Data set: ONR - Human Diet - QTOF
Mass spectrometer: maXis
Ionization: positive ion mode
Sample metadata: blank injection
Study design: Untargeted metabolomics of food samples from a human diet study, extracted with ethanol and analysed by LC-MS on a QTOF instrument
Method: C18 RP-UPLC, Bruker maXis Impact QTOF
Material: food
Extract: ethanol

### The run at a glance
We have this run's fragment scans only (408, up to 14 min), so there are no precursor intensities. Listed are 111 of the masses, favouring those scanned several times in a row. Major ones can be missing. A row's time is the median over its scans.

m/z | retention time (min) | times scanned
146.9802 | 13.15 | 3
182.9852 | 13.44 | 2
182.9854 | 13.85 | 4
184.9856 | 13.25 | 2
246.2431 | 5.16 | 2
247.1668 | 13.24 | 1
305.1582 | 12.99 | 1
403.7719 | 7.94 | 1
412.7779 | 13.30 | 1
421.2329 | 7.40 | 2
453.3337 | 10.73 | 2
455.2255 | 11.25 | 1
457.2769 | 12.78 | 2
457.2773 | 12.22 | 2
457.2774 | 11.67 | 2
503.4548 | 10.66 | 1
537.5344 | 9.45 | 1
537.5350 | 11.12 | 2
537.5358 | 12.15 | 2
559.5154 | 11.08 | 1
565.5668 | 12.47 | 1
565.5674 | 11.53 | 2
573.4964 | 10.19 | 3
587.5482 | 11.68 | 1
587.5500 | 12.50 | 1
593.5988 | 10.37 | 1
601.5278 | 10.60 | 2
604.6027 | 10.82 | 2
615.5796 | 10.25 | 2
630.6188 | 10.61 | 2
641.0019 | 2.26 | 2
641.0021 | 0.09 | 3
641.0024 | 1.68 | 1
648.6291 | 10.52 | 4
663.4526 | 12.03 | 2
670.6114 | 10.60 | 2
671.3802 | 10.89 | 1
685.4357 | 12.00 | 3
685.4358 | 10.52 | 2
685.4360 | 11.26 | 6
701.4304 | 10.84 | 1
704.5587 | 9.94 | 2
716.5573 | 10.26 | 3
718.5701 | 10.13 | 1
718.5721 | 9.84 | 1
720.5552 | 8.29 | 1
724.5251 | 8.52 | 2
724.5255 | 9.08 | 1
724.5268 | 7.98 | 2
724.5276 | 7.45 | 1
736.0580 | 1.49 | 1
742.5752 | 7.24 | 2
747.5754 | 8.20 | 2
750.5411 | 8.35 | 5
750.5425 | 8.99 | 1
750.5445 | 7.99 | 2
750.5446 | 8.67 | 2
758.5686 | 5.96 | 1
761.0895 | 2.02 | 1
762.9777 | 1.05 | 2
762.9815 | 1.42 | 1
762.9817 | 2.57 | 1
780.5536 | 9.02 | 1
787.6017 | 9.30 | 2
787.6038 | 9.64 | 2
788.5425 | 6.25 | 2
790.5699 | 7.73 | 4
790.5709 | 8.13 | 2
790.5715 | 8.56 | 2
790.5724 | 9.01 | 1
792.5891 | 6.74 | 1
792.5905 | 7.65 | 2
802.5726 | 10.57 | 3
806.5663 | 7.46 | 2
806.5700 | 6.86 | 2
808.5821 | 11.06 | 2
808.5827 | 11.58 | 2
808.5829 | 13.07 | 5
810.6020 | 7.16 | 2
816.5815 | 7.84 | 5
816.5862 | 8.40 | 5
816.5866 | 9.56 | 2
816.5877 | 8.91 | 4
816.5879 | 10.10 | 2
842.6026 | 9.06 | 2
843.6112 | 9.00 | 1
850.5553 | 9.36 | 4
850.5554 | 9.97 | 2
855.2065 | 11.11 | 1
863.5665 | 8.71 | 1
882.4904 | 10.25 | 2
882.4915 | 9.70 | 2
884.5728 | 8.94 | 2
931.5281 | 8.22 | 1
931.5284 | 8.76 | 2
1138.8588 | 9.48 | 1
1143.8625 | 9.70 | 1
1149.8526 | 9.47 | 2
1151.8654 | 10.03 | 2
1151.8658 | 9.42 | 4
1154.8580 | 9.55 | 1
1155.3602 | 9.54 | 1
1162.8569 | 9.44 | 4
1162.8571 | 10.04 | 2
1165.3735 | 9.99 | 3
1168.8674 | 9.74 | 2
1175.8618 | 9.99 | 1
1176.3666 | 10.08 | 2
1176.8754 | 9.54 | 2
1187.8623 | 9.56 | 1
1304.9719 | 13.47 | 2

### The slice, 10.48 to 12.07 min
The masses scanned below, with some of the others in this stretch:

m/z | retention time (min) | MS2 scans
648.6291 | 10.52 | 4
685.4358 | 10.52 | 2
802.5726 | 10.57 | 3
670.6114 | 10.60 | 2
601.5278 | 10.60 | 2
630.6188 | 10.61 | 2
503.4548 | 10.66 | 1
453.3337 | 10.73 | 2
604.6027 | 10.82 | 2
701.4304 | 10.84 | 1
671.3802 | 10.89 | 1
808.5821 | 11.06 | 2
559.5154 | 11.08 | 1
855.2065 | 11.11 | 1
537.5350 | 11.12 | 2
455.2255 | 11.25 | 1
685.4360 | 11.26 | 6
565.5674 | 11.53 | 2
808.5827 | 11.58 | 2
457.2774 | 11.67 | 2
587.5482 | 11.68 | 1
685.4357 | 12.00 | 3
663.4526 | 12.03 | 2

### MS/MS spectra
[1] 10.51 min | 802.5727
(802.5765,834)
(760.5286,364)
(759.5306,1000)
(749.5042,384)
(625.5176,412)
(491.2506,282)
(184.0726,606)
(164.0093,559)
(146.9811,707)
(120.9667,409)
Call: Fragments: 760.5286 C42H76NNaO7P+, 759.5306 C43H77NaO7P+, 164.0093 C2H8NNaO4P+, 146.9811 C2H5NaO4P+. Best ion formula, uncertain: C45H82NNaO7P+. Class: Glycerophospholipids.

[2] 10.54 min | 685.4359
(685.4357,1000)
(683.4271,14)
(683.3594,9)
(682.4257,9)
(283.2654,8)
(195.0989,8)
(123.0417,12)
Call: The ion is C42H63NaO4P+. This ion alone may not settle the call.

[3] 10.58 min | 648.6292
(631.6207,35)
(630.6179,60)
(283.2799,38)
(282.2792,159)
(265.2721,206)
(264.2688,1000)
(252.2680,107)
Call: Peaks explained: 630.6179 C42H80NO2+, 282.2792 C18H36NO+, 264.2688 C18H34N+, 252.2680 C17H34N+. Cer 18:1;O2/24:1, C42H81NO3, [M+H]+; ceramide by its class-specific fragments.

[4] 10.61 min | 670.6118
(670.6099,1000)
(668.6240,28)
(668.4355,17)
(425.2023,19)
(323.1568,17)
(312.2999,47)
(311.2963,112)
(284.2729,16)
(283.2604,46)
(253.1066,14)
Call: Comes out with scan 3, and together they fit one molecule, C42H81NO3, as [M+H]+ there and [M+Na]+ here. So this ion is probably C42H81NNaO3+.

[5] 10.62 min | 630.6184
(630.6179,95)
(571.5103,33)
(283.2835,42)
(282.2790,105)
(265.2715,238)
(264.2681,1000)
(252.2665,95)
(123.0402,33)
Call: Assigned product ions: 282.2790 C18H36NO+, 264.2681 C18H34N+. Level 3: Cer 18:1;O2/24:1 | C42H81NO3 | [M+H-H2O]+. Double-bond positions are not determined.

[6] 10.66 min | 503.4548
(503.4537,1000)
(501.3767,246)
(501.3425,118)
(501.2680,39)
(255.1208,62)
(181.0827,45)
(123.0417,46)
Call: The ion is C30H60N2NaO2+. This ion alone may not settle the call.

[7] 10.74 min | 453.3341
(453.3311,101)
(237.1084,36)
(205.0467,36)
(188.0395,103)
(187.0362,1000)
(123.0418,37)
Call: Best ion formula, uncertain: C28H46NaO3+.
Ranked candidates for C28H46O3 [M+Na]+: 0.11 Cc1c(O)cc2c(c1C=O)OC(C)(CCCC(C)CCCC(C)CCCC(C)C)CC2 | 0.10 Cc1cc(O)c(C=O)c2c1OC(C)(CCCC(C)CCCC(C)CCCC(C)C)CC2 | 0.06 CC(=O)c1c(O)ccc2c1OC(C)(CCCC(C)CCCC(C)CCCC(C)C)CC2 | 0.04 CC(=O)c1cc2c(cc1O)OC(C)(CCCC(C)CCCC(C)CCCC(C)C)CC2 | 0.69 not listed

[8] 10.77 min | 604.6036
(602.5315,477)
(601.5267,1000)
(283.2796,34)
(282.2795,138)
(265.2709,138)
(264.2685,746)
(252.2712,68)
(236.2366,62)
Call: Fragments: 282.2795 C18H36NO+, 264.2685 C18H34N+, 236.2366 C16H30N+. Fragments are those of a ceramide. Mass fits Cer 18:1;O2/22:0, C40H79NO3, as [M+H-H2O]+. Double-bond positions are not determined.

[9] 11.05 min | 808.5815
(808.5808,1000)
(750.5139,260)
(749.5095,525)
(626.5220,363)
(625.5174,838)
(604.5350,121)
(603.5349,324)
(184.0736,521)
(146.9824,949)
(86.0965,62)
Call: Precursor loses C3H9N to 749.5095. Fragment formulas: 749.5095 C41H75NaO8P+, 146.9824 C2H5NaO4P+. The ion is C44H84NNaO8P+. Class: Glycerophospholipids.

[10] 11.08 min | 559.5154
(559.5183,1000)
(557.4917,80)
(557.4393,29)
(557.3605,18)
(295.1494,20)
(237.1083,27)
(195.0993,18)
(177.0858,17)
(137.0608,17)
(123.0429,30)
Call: Best ion formula, uncertain: C34H68N2NaO2+. This ion alone may not settle the call.

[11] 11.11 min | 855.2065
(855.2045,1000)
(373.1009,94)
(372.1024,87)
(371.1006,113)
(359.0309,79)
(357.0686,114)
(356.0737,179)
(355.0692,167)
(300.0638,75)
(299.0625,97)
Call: Likely siloxane background ion.

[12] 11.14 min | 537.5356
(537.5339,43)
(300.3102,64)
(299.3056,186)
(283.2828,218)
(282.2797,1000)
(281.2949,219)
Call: [M+H]+ of C34H68N2O2; a weak lead is N-[2-(hexadecanoylamino)ethyl]hexadecanamide, CCCCCCCCCCCCCCCC(=O)NCCNC(=O)CCCCCCCCCCCCCCC or something close to it. This scan alone may not settle the call.

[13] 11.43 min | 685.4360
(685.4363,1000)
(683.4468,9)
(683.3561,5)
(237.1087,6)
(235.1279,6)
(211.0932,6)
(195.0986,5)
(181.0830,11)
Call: Best ion formula, uncertain: C42H63NaO4P+. This ion alone may not settle the call.

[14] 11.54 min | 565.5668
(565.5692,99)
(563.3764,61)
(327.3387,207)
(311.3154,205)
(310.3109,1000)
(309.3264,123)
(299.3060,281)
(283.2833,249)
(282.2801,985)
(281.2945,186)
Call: Peaks explained: 310.3109 C20H40NO+, 309.3264 C20H41N2+, 299.3060 C18H39N2O+, 282.2801 C18H36NO+, 281.2945 C18H37N2+. [M+H]+ of C36H72N2O2; a weak lead is N-[2-(hexadecanoylamino)ethyl]octadecanamide, CCCCCCCCCCCCCCCCCC(=O)NCCNC(=O)CCCCCCCCCCCCCCC or something close to it. Class: Fatty Acyls.
Ranked candidates for C36H72N2O2 [M+H]+: 0.48 N-[2-(hexadecanoylamino)ethyl]octadecanamide, CCCCCCCCCCCCCCCCCC(=O)NCCNC(=O)CCCCCCCCCCCCCCC | 0.52 not listed

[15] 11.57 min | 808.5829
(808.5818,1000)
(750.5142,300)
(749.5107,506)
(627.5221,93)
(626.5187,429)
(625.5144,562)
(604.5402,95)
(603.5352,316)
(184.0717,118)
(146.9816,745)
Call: Precursor loses C3H9N to 749.5107. Assigned product ions: 749.5107 C41H75NaO8P+, 146.9816 C2H5NaO4P+. Ion C44H84NNaO8P+, likely [M+Na]+ of C44H84NO8P; structure open. Class: Glycerophospholipids.

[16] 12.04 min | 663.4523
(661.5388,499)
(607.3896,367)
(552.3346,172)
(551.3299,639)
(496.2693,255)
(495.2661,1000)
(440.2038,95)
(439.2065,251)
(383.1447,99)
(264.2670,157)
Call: Precursor loses C4H8 to 607.3896. [M+H]+ of C42H63O4P; best candidate, uncertain: Tris(2,4-di-tert-butylphenyl)phosphate, CC(C)(C)c1ccc(OP(=O)(Oc2ccc(C(C)(C)C)cc2C(C)(C)C)Oc2ccc(C(C)(C)C)cc2C(C)(C)C)c(C(C)(C)C)c1. This scan alone may not settle the call.
Ranked candidates for C42H63O4P [M+H]+: 0.63 Tris(2,4-di-tert-butylphenyl)phosphate, CC(C)(C)c1ccc(OP(=O)(Oc2ccc(C(C)(C)C)cc2C(C)(C)C)Oc2ccc(C(C)(C)C)cc2C(C)(C)C)c(C(C)(C)C)c1 | 0.03 tris(3,5-ditert-butylphenyl) phosphate, CC(C)(C)c1cc(OP(=O)(Oc2cc(C(C)(C)C)cc(C(C)(C)C)c2)Oc2cc(C(C)(C)C)cc(C(C)(C)C)c2)cc(C(C)(C)C)c1 | 0.34 not listed

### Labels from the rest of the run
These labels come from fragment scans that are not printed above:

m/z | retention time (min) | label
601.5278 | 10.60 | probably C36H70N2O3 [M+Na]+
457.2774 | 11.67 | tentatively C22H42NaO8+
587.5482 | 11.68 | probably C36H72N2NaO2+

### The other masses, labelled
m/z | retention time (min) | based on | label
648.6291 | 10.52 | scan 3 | Cer 18:1;O2/24:1, C42H81NO3 [M+H]+
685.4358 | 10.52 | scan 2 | probably C42H63NaO4P+
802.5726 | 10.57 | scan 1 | tentatively C45H82NNaO7P+
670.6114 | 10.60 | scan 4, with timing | probably [M+Na]+ of the molecule that gives 648.6291 (Cer 18:1;O2/24:1)
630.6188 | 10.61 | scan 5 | Cer 18:1;O2/24:1, C42H81NO3 [M+H-H2O]+
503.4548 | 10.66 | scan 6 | probably C30H60N2NaO2+
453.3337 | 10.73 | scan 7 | tentatively C28H46NaO3+
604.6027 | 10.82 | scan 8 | Cer 18:1;O2/22:0, C40H79NO3 [M+H-H2O]+
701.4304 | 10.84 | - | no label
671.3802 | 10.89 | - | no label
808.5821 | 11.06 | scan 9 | C44H84NNaO8P+
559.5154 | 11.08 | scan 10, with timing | probably [M+Na]+ of the molecule that gives 537.5350 (tentatively N-[2-(hexadecanoylamino)ethyl]hexadecanamide or an isomer), usually a lab contaminant
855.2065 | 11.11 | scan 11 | probably a siloxane background ion
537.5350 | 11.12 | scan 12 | tentatively N-[2-(hexadecanoylamino)ethyl]hexadecanamide or an isomer, C34H68N2O2 [M+H]+, usually a lab contaminant
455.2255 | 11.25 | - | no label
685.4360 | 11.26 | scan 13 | tentatively C42H63NaO4P+
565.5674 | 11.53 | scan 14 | tentatively N-[2-(hexadecanoylamino)ethyl]octadecanamide or an isomer, C36H72N2O2 [M+H]+, usually a lab contaminant
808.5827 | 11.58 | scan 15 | probably C44H84NO8P [M+Na]+
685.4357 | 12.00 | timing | probably [M+Na]+ of the molecule that gives 663.4526 (tentatively Tris(2,4-di-tert-butylphenyl)phosphate), usually a lab contaminant
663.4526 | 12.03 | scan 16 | tentatively Tris(2,4-di-tert-butylphenyl)phosphate, C42H63O4P [M+H]+, usually a lab contaminant

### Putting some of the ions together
- At 10.52 min, 2 masses probably come from one molecule, Cer 18:1;O2/24:1 (C42H81NO3): 648.6291 [M+H]+ and 670.6114 [M+Na]+.
- At 11.12 min, 2 masses probably come from one molecule, tentatively N-[2-(hexadecanoylamino)ethyl]hexadecanamide or an isomer (C34H68N2O2), usually a lab contaminant: 537.5350 [M+H]+ and 559.5154 [M+Na]+.
- At 12.03 min, 2 masses probably come from one molecule, tentatively Tris(2,4-di-tert-butylphenyl)phosphate (C42H63O4P), usually a lab contaminant: 663.4526 [M+H]+ and 685.4357 [M+Na]+.